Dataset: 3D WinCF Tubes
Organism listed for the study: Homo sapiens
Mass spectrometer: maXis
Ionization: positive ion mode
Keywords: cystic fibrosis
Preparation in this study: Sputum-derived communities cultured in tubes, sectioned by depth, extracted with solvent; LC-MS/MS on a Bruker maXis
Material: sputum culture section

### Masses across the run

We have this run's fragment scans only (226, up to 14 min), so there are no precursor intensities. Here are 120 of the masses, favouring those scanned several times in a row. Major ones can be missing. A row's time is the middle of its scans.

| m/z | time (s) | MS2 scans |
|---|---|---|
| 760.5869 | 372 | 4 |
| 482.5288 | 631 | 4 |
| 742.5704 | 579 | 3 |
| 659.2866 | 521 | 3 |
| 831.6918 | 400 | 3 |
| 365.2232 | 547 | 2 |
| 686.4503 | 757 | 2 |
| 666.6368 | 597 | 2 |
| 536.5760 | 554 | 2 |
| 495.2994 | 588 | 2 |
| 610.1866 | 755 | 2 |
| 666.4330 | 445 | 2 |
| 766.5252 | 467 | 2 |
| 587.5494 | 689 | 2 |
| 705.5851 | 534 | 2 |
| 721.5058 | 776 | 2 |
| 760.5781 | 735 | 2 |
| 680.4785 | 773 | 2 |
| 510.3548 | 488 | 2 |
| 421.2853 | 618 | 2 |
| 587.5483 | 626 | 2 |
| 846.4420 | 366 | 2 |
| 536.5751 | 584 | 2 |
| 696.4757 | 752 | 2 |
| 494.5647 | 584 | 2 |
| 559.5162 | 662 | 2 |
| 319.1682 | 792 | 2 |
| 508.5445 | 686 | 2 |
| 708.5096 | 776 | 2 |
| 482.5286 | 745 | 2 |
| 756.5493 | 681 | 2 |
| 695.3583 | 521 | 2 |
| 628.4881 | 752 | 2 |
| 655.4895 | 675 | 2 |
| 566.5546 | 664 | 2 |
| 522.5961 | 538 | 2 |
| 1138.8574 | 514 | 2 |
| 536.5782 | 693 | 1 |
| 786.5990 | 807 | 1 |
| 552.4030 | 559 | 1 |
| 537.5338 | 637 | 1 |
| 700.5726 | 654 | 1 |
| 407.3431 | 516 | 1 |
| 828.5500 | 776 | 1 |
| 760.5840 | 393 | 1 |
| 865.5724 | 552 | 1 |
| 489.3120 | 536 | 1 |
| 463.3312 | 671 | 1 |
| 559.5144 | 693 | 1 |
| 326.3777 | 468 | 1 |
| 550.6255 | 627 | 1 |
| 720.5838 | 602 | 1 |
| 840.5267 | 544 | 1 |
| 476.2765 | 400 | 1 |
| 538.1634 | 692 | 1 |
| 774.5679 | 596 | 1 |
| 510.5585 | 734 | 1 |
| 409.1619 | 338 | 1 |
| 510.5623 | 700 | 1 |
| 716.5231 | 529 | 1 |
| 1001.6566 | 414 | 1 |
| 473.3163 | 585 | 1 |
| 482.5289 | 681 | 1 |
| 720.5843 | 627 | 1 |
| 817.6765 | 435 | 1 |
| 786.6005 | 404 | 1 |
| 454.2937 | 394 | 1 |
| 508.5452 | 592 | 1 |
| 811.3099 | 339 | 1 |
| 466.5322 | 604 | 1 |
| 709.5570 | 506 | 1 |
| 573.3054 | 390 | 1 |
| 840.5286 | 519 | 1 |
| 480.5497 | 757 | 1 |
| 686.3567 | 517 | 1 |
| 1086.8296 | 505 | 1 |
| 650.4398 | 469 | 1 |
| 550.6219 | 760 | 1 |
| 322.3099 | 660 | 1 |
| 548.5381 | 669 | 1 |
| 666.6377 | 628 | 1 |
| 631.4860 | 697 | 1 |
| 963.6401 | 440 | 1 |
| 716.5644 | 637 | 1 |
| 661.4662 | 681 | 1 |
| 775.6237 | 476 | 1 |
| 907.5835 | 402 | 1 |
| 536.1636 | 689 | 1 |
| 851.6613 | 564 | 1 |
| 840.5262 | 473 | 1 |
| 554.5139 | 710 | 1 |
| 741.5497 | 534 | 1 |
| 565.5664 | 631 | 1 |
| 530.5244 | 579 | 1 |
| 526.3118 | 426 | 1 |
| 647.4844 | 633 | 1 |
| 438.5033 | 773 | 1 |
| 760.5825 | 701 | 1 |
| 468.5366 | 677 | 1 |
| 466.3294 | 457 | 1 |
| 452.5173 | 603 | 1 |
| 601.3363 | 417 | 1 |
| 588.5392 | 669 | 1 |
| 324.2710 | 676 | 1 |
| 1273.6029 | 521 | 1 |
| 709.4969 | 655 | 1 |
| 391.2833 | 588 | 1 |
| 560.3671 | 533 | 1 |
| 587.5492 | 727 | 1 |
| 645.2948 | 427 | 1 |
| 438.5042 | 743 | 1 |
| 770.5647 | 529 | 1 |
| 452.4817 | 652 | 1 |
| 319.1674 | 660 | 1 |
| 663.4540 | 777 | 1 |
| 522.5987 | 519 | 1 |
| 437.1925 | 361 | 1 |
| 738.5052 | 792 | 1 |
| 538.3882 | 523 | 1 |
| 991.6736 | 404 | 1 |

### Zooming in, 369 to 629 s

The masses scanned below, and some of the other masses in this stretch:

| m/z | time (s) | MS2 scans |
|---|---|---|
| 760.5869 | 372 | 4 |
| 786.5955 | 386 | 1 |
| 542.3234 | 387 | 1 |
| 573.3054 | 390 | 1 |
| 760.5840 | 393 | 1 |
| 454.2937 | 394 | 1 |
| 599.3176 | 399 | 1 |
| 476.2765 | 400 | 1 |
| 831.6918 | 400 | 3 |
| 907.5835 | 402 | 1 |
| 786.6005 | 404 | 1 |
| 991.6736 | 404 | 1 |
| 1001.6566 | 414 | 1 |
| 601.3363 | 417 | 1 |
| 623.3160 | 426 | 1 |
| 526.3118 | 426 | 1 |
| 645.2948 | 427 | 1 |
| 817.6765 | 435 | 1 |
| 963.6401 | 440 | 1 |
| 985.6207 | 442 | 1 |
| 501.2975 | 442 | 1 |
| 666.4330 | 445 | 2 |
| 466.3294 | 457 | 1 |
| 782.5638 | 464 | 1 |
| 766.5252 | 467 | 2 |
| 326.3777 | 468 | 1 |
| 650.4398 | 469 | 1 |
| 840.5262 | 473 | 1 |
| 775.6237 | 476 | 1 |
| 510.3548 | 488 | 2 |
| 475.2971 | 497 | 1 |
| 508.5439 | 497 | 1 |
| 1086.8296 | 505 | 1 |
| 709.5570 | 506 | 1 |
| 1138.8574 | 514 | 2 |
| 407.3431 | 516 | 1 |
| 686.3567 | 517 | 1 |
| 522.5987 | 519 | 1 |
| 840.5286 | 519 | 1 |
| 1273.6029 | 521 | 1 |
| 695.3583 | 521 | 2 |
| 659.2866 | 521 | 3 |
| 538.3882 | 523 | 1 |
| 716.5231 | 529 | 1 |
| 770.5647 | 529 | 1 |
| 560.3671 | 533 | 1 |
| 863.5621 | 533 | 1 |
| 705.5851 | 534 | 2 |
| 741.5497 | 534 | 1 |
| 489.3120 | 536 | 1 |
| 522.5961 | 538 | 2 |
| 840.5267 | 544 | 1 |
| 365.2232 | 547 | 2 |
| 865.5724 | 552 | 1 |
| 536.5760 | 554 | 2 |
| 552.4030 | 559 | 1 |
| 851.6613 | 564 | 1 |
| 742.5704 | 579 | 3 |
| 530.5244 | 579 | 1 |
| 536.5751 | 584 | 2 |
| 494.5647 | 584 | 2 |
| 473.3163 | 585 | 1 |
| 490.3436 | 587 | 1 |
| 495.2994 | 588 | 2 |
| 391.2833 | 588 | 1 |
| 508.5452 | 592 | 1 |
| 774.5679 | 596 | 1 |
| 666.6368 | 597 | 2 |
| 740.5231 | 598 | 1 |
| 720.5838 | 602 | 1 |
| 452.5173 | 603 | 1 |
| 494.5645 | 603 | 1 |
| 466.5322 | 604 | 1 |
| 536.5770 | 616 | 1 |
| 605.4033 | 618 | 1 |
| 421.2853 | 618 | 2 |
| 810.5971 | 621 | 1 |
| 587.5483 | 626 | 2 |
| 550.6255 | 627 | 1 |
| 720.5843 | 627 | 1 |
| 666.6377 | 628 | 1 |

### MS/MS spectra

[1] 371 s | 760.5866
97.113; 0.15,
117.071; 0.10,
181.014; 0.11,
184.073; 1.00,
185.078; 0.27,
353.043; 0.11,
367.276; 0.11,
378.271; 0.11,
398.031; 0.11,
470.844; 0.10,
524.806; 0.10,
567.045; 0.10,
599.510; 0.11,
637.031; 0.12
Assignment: Level 3: PC 34:1 | C42H82NO8P | [M+H]+.
Assigned peaks:
  m/z 181.014 C8H5O5+
  m/z 117.071 C9H9+

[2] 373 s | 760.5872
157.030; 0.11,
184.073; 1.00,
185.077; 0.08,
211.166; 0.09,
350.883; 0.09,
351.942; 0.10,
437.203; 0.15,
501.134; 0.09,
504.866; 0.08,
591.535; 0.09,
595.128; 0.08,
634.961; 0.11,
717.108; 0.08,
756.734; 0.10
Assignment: Fragments are those of a phosphatidylcholine. Mass fits PC 34:1, C42H82NO8P, as [M+H]+. Sum composition; the individual chains are not resolved.
Assigned peaks:
  m/z 591.535 C38H71O4+

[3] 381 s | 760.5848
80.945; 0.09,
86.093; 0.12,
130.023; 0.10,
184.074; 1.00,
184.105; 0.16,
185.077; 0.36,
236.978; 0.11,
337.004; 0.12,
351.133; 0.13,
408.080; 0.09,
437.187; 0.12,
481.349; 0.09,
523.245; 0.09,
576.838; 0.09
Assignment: Lipid: PC 34:1 (C42H82NO8P, [M+H]+).
Assigned peaks:
  m/z 351.133 C18H24O5P+
  m/z 236.978 C6H6O8P+

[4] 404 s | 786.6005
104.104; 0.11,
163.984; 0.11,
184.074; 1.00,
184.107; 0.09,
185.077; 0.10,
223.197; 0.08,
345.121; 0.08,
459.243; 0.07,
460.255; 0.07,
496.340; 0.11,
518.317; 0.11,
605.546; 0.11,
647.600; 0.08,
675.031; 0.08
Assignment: Fragments are those of a phosphatidylcholine. Mass fits PC 36:2, C44H84NO8P, as [M+H]+. Only the total of carbons and double bonds is known.
Assigned peaks:
  m/z 647.600 C42H79O4+
  m/z 605.546 C39H73O4+
  m/z 496.340 C24H51NO7P+
  m/z 345.121 C19H22O4P+

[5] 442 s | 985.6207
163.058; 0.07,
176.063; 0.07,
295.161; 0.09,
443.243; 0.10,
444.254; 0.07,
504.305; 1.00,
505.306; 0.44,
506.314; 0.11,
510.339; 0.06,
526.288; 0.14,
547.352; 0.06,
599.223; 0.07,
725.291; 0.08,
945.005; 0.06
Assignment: Tentative composition C46H96N2NaO14P2+. A better scan would help confirm this. (p = 0.69)

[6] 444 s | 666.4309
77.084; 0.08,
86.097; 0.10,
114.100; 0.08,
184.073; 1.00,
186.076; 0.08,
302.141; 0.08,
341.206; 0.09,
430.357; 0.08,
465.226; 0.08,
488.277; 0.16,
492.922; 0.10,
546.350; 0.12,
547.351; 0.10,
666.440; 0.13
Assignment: C33H65NO10P+; most likely C33H64NO10P as [M+H]+. No structure assigned. (p = 0.70). Class: Glycerophospholipids. A better scan would help confirm this.
Assigned peaks:
  m/z 547.351 C32H52O5P+
  m/z 465.226 C21H38O9P+
  m/z 341.206 C15H34O6P+
  m/z 86.097 C5H12N+

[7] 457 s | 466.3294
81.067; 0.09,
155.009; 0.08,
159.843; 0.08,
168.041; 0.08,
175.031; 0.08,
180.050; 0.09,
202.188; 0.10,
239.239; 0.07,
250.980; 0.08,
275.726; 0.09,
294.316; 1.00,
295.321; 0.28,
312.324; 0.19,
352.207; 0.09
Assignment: Tentatively the lipid LPE O-18:1 (C23H48NO6P, [M+H]+). (p = 0.64).
Assigned peaks:
  m/z 312.324 C20H42NO+
  m/z 294.316 C20H40N+
  m/z 168.041 C4H11NO4P+
  m/z 155.009 C3H8O5P+

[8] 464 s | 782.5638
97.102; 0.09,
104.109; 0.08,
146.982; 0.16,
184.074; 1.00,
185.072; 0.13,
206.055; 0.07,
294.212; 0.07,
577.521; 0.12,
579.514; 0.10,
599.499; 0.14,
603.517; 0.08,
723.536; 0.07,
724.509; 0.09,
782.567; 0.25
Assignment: Tentative composition C42H82NNaO8P+. (p = 0.66). Class: Glycerophospholipids.
Assigned peaks:
  m/z 782.567 C42H82NNaO8P+ (precursor)
  m/z 723.536 C42H76O7P+
  m/z 579.514 C40H67O2+
  m/z 97.102 C7H13+

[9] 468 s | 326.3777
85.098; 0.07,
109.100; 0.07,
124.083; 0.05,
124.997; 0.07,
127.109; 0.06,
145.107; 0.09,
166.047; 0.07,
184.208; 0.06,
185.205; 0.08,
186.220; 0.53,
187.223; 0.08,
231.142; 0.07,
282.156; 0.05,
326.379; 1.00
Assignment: Tentatively Didecyl-dimethylammonium, CCCCCCCCCC[N+](C)(C)CCCCCCCCCC or a related isomer (C22H48N, [M]+).

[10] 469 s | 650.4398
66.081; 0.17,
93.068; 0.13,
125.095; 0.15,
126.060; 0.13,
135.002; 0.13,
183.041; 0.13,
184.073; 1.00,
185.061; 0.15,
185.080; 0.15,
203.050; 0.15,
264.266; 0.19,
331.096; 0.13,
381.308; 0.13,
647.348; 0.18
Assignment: Tentatively the lipid PC 25:1;O (C33H64NO9P, [M+H]+). (p = 0.60).
Assigned peaks:
  m/z 264.266 C18H34N+
  m/z 183.041 C5H12O5P+
  m/z 125.095 C8H13O+

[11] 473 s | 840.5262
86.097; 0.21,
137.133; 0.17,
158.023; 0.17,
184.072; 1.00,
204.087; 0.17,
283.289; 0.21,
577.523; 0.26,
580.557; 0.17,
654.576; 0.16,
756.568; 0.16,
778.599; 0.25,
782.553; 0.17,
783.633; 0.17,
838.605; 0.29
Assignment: Low-mass fragments fit 137.133 C10H17+, 86.097 C5H12N+. Formula: undetermined. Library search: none.

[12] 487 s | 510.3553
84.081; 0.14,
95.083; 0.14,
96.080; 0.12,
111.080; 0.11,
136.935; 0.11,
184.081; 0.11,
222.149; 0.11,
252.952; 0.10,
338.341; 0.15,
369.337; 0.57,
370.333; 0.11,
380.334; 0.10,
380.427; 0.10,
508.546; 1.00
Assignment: Fragments are those of a lysophosphatidylethanolamine. Mass fits LPE 20:0, C25H52NO7P, as [M+H]+.
Assigned peaks:
  m/z 370.333 C22H44NO3+
  m/z 369.337 C23H45O3+
  m/z 338.341 C22H44NO+
  m/z 222.149 C13H20NO2+
  m/z 111.080 C7H11O+
  m/z 96.080 C6H10N+
  m/z 84.081 C5H10N+

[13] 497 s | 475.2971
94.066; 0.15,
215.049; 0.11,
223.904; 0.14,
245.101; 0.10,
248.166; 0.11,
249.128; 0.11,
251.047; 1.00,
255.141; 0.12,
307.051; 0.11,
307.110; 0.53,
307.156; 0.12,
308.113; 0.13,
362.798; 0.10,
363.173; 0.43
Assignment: Tentative composition C28H44O4P+.

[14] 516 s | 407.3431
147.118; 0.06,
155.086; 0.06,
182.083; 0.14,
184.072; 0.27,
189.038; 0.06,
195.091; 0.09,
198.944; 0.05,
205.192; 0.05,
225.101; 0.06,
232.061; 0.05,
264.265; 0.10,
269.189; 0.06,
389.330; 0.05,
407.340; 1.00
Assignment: Mass differences fit H2O to 389.330. Low-mass fragments fit 155.086 C12H11+. Formula: undetermined. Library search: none.

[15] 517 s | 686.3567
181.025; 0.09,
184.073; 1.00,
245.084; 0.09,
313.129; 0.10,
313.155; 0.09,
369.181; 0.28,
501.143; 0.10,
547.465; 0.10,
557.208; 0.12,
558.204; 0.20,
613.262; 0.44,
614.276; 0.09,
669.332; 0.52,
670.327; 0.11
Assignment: Tentative composition C34H58NO9P2+. A better scan would help confirm this. (p = 0.77).
Assigned peaks:
  m/z 670.327 C33H54NO9P2+
  m/z 669.332 C34H55O9P2+
  m/z 613.262 C30H47O9P2+
  m/z 558.204 C25H38NO9P2+
  m/z 557.208 C26H39O9P2+
  m/z 501.143 C22H31O9P2+
  m/z 181.025 C5H10O5P+

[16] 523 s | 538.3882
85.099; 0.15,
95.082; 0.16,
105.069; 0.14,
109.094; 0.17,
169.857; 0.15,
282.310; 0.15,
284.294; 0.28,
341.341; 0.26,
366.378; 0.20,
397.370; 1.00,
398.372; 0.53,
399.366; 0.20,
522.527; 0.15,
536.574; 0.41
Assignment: Tentative composition C27H57NO7P+.

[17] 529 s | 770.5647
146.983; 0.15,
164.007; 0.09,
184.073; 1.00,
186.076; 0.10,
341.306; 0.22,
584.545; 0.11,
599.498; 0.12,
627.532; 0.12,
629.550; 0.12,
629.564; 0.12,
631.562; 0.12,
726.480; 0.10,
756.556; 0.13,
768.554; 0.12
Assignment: Tentative composition C43H81NO8P+. (p = 0.74). Class: Glycerophospholipids.
Assigned peaks:
  m/z 756.556 C42H79NO8P+
  m/z 631.562 C41H75O4+
  m/z 629.550 C41H73O4+
  m/z 627.532 C41H71O4+
  m/z 599.498 C39H67O4+
  m/z 341.306 C21H41O3+
  m/z 146.983 C4H4O4P+

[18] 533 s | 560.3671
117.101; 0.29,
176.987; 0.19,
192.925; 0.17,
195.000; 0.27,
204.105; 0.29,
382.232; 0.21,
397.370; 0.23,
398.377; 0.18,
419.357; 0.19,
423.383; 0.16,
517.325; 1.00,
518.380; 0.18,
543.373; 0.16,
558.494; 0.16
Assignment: Tentatively the lipid LPE 22:0 (C27H56NO7P, [M+Na]+).

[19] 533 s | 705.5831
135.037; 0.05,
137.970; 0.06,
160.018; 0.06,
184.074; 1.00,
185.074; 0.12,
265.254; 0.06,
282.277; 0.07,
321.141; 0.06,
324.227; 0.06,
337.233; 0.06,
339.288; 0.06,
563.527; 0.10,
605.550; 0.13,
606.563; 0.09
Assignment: Tentatively the lipid SM 34:0;O2 (C39H81N2O6P, [M+H]+). A better scan would help confirm this. (p = 0.69).
Assigned peaks:
  m/z 339.288 C21H39O3+
  m/z 324.227 C15H35NO4P+
  m/z 282.277 C18H36NO+
  m/z 265.254 C18H33O+

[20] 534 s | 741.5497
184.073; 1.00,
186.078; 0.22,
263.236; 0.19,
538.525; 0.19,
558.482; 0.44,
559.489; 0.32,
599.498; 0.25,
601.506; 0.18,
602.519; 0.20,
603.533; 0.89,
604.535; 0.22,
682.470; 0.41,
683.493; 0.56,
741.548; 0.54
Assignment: Tentative composition C39H79N2NaO7P+. A better scan would help confirm this. (p = 0.63).
Assigned peaks:
  m/z 741.548 C39H79N2NaO7P+ (precursor)
  m/z 683.493 C37H73NaO7P+
  m/z 682.470 C36H70NNaO7P+
  m/z 263.236 C18H31O+

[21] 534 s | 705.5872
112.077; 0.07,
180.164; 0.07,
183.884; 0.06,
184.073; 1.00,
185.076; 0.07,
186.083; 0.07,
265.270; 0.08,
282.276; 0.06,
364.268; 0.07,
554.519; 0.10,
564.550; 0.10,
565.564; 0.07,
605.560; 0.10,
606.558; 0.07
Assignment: Lipid: SM 34:0;O2 (C39H81N2O6P, [M+H]+).
Assigned peaks:
  m/z 606.558 C35H77NO4P+
  m/z 565.564 C36H73N2O2+
  m/z 282.276 C18H36NO+

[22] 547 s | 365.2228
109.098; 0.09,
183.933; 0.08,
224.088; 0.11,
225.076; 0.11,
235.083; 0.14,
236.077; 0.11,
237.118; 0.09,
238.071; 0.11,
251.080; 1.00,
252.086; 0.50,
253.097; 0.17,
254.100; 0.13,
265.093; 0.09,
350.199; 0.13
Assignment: Tentative composition C23H29N2O2+. (p = 0.57).
Assigned peaks:
  m/z 253.097 C15H13N2O2+
  m/z 251.080 C15H11N2O2+
Ranked candidates for C23H28N2O2 [M+H]+:
  CCCCNc1ccc(N(C)CCCC)c2c1C(=O)c1ccccc1C2=O (in silico) 0.05
  1-(butylamino)-4-(3-methylbutylamino)anthracene-9,10-dione, CCCCNc1ccc(NCCC(C)C)c2c1C(=O)c1ccccc1C2=O 0.04
  CC(C)CNc1ccc(N(C)CC(C)C)c2c1C(=O)c1ccccc1C2=O (in silico) 0.03
  CCCCCNc1ccc(NCCCC)c2c1C(=O)c1ccccc1C2=O (in silico) 0.03
  something else 0.85

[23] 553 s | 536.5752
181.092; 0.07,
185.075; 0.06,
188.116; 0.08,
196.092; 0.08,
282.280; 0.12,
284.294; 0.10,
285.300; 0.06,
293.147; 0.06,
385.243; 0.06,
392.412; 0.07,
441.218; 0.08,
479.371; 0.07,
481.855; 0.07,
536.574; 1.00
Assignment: Tentative composition C36H74NO+.

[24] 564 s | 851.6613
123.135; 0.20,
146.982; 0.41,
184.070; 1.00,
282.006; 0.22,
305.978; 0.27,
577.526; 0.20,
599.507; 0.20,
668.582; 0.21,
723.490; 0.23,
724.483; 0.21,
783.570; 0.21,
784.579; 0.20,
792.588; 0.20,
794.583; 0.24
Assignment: Tentative composition C47H93N2NaO7P+. This ion alone may not settle the call. (p = 0.70).
Assigned peaks:
  m/z 792.588 C44H84NNaO7P+
  m/z 146.982 C2H5NaO4P+

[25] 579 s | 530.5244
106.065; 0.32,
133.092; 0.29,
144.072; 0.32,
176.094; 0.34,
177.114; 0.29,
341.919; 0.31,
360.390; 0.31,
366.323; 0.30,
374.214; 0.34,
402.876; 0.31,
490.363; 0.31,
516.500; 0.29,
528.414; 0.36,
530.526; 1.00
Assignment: Tentative composition C34H69NNaO+. This ion alone may not settle the call. Much of the strong signal is not assigned to this ion.

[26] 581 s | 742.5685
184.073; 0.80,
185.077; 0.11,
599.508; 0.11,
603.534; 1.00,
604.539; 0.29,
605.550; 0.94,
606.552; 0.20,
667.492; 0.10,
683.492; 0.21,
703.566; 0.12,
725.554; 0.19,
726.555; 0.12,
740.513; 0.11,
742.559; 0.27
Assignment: Tentatively the lipid PC O-34:3 (C42H80NO7P, [M+H]+). A better scan would help confirm this. (p = 0.68).
Assigned peaks:
  m/z 703.566 C40H80O7P+
  m/z 605.550 C39H73O4+
  m/z 603.534 C39H71O4+

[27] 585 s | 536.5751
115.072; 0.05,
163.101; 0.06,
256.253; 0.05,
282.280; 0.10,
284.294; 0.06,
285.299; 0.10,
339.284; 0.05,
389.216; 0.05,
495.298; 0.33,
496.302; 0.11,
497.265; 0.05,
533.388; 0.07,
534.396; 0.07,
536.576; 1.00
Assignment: Tentative composition C36H74NO+. A better scan would help confirm this.

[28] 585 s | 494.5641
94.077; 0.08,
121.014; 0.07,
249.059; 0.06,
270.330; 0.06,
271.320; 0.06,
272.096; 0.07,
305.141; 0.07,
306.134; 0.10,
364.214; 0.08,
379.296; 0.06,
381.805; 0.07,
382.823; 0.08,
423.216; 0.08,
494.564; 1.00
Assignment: Tentative composition C34H72N+. A better scan would help confirm this.

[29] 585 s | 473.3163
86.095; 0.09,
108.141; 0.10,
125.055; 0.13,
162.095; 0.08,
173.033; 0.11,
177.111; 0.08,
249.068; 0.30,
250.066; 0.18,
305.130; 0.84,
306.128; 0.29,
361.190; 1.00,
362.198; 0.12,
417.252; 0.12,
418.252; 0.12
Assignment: C29H46O3P+; most likely C29H45O3P as [M+H]+. No structure assigned. (p = 0.86). Class: Benzene and substituted derivatives. A better scan would help confirm this.
Assigned peaks:
  m/z 417.252 C25H38O3P+
  m/z 361.190 C21H30O3P+
  m/z 305.130 C17H22O3P+
Ranked candidates for C29H45O3P [M+H]+:
  bis(2,4-ditert-butylphenyl) methyl phosphite, COP(Oc1ccc(C(C)(C)C)cc1C(C)(C)C)Oc1ccc(C(C)(C)C)cc1C(C)(C)C 0.24
  CC(C)(C)c1ccc(OP(C)(=O)Oc2ccc(C(C)(C)C)cc2C(C)(C)C)c(C(C)(C)C)c1 0.07
  Cc1cc(C(C)(C)C)c(OP(O)Oc2ccc(C(C)(C)C)cc2C(C)(C)C)c(C(C)(C)C)c1 0.03
  something else 0.66

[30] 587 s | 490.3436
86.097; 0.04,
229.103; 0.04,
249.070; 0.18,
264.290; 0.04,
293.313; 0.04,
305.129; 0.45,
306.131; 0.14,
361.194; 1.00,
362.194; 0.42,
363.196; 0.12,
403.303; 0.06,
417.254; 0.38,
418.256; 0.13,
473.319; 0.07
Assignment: Elutes with scan 29, and the two masses fit one molecule, C29H45O3P, as [M+H]+ there and [M+NH4]+ here. Going by this scan only: Tentative composition C31H44N3O2+. A better scan would help confirm this.

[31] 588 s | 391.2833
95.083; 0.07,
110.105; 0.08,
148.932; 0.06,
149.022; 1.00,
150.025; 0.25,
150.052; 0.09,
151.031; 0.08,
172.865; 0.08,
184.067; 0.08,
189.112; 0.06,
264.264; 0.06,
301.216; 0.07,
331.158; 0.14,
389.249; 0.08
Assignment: C24H39O4+; most likely C24H38O4 as [M+H]+. No structure assigned. (p = 0.78). Class: Benzene and substituted derivatives.
Assigned peaks:
  m/z 301.216 C20H29O2+
  m/z 189.112 C9H17O4+
  m/z 149.022 C8H5O3+

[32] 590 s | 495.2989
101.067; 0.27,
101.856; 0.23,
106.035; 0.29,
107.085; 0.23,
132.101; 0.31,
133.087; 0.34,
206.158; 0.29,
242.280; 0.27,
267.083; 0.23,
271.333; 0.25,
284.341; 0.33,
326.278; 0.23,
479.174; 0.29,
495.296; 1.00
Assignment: Comes out with scan 29, and together they fit one molecule, C29H45O3P, as [M+H]+ there and [M+Na]+ here. So this ion is probably C29H45NaO3P+.

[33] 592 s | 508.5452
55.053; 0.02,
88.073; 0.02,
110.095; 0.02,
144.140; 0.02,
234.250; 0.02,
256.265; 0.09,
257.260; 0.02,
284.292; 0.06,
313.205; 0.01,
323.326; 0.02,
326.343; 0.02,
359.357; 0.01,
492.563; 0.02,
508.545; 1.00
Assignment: Tentative composition C34H70NO+.

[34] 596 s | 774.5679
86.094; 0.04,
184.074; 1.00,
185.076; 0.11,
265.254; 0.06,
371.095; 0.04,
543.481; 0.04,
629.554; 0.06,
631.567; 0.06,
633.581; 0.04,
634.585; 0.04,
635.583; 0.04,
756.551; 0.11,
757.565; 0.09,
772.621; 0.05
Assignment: Tentatively the lipid PC 34:2;O (C42H80NO9P, [M+H]+). (p = 0.57).
Assigned peaks:
  m/z 756.551 C42H79NO8P+
  m/z 633.581 C41H77O4+
  m/z 631.567 C41H75O4+

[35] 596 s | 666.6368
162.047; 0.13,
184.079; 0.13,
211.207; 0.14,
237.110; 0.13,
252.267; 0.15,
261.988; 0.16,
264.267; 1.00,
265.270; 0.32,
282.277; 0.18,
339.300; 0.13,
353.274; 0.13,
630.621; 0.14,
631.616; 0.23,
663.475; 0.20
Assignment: Probably Cer 42:1;O3, C42H83NO4, as [M+H]+.

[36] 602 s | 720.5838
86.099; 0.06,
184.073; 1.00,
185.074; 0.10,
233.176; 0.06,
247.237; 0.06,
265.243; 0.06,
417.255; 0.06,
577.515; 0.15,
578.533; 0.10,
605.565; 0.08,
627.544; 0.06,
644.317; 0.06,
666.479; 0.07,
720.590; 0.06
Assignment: Probably PC O-32:0, C40H82NO7P, as [M+H]+. (p = 0.74).
Assigned peaks:
  m/z 720.590 C40H83NO7P+ (precursor)
  m/z 627.544 C38H76O4P+
  m/z 605.565 C36H78O4P+
  m/z 577.515 C37H69O4+

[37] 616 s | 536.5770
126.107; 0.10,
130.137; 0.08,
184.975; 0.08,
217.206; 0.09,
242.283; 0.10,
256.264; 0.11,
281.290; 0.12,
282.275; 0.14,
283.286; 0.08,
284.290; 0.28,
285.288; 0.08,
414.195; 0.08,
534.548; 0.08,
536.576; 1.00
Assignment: Tentative composition C36H74NO+. A better scan would help confirm this.

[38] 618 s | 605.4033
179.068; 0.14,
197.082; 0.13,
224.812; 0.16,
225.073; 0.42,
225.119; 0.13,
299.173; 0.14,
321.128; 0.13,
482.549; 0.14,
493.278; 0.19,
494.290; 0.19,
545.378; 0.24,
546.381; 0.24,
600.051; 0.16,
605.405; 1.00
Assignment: Tentative composition C33H58NaO8+. A better scan would help confirm this.

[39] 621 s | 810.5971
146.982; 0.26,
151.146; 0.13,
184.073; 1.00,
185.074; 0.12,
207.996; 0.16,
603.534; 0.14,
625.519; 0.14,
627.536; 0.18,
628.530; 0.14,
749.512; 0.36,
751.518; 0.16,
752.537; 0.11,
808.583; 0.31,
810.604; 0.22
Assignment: Probably PC 38:4, C46H84NO8P, as [M+H]+. (p = 0.74).
Assigned peaks:
  m/z 810.604 C46H85NO8P+ (precursor)
  m/z 628.530 C40H70NO4+
  m/z 627.536 C41H71O4+
  m/z 603.534 C39H71O4+
  m/z 146.982 C4H4O4P+

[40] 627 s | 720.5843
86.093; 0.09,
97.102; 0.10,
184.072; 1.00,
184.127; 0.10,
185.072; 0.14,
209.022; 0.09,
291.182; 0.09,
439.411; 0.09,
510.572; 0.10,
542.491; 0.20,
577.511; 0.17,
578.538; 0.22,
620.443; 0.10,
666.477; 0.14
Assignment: Tentatively the lipid PC O-32:0 (C40H82NO7P, [M+H]+). A better scan would help confirm this. (p = 0.67).
Assigned peaks:
  m/z 439.411 C28H55O3+
  m/z 97.102 C7H13+

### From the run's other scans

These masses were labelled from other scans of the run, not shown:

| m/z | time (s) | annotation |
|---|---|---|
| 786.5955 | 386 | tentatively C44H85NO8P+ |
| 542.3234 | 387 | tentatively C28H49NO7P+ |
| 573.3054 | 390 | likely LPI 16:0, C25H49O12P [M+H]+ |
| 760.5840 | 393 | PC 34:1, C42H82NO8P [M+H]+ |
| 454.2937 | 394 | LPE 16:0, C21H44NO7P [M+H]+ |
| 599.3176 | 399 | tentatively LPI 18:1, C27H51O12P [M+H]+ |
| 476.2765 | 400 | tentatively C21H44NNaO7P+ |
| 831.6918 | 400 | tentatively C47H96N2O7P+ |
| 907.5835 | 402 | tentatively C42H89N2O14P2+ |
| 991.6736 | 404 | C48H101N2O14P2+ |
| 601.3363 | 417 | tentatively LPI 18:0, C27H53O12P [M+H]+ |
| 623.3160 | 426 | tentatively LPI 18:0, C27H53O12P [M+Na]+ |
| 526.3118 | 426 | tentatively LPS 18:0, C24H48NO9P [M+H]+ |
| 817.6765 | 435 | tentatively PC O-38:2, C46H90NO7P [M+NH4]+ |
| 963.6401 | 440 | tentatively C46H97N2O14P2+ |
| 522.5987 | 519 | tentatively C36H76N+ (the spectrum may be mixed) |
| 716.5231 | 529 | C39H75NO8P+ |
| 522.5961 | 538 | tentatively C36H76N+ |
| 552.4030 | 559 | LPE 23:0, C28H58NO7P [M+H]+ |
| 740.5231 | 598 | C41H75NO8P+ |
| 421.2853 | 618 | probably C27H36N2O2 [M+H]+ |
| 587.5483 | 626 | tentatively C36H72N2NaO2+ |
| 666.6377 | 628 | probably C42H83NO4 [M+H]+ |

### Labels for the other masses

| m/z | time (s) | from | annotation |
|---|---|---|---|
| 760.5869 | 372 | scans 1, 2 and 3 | PC 34:1, C42H82NO8P [M+H]+ |
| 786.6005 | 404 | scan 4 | PC 36:2, C44H84NO8P [M+H]+ |
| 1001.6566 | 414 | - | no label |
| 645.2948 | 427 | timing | probably [M+2Na-H]+ of the molecule that gives 623.3160 (tentatively LPI 18:0) |
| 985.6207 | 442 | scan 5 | tentatively C46H96N2NaO14P2+ |
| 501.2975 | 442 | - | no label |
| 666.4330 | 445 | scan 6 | probably C33H64NO10P [M+H]+ |
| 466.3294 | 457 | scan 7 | tentatively LPE O-18:1, C23H48NO6P [M+H]+ |
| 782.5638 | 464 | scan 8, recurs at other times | tentatively C42H82NNaO8P+ (perhaps background, or a peak's tail) |
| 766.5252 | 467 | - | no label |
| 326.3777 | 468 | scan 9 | tentatively Didecyl-dimethylammonium or an isomer, C22H48N [M]+, usually a lab contaminant |
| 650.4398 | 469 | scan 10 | tentatively PC 25:1;O, C33H64NO9P [M+H]+ |
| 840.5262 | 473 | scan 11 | no label |
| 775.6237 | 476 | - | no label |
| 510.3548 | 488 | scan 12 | LPE 20:0, C25H52NO7P [M+H]+ |
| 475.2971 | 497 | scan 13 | tentatively C28H44O4P+ |
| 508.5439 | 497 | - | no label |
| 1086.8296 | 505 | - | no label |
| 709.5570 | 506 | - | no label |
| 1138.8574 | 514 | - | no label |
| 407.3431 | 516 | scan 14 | no label |
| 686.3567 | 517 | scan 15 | tentatively C34H58NO9P2+ |
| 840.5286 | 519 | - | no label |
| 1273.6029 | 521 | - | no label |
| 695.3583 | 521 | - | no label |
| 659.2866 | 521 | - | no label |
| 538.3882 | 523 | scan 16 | tentatively C27H57NO7P+ |
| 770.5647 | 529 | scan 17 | tentatively C43H81NO8P+ |
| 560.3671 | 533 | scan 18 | tentatively LPE 22:0, C27H56NO7P [M+Na]+ |
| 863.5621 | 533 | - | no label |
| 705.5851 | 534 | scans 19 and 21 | SM 34:0;O2, C39H81N2O6P [M+H]+ |
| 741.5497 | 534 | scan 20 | tentatively C39H79N2NaO7P+ |
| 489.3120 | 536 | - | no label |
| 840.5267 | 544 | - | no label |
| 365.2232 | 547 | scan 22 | tentatively C23H29N2O2+ |
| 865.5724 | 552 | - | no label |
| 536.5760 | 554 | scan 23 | tentatively C36H74NO+ |
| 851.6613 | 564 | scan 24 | tentatively C47H93N2NaO7P+ |
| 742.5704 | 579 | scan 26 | tentatively PC O-34:3, C42H80NO7P [M+H]+ |
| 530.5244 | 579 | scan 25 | tentatively C34H69NNaO+ (the spectrum may be mixed) |
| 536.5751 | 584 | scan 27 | tentatively C36H74NO+ |
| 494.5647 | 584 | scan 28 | tentatively C34H72N+ |
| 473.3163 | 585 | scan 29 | probably C29H45O3P [M+H]+ |
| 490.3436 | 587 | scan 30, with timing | tentatively C31H44N3O2+, though it may just be [M+NH4]+ of the molecule that gives 473.3163 (C29H45O3P) |
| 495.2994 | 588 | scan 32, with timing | probably [M+Na]+ of the molecule that gives 473.3163 (C29H45O3P) |
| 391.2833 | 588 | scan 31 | probably C24H38O4 [M+H]+ |
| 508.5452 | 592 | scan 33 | tentatively C34H70NO+ |
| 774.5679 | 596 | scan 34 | tentatively PC 34:2;O, C42H80NO9P [M+H]+ |
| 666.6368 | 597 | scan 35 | likely Cer 42:1;O3, C42H83NO4 [M+H]+ |
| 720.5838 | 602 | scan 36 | likely PC O-32:0, C40H82NO7P [M+H]+ |
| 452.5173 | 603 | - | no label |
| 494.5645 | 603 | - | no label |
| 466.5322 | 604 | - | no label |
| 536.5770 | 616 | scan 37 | tentatively C36H74NO+ |
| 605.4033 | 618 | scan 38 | tentatively C33H58NaO8+ |
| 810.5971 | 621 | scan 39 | likely PC 38:4, C46H84NO8P [M+H]+ |
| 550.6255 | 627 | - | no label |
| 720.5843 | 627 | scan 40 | tentatively PC O-32:0, C40H82NO7P [M+H]+ |

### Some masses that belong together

- At 426 s, 2 masses probably come from one molecule, tentatively LPI 18:0 (C27H53O12P): 623.3160 [M+Na]+ and 645.2948 [M+2Na-H]+.
- At 585 s, 2 masses probably come from one molecule, C29H45O3P: 473.3163 [M+H]+ and 495.2994 [M+Na]+.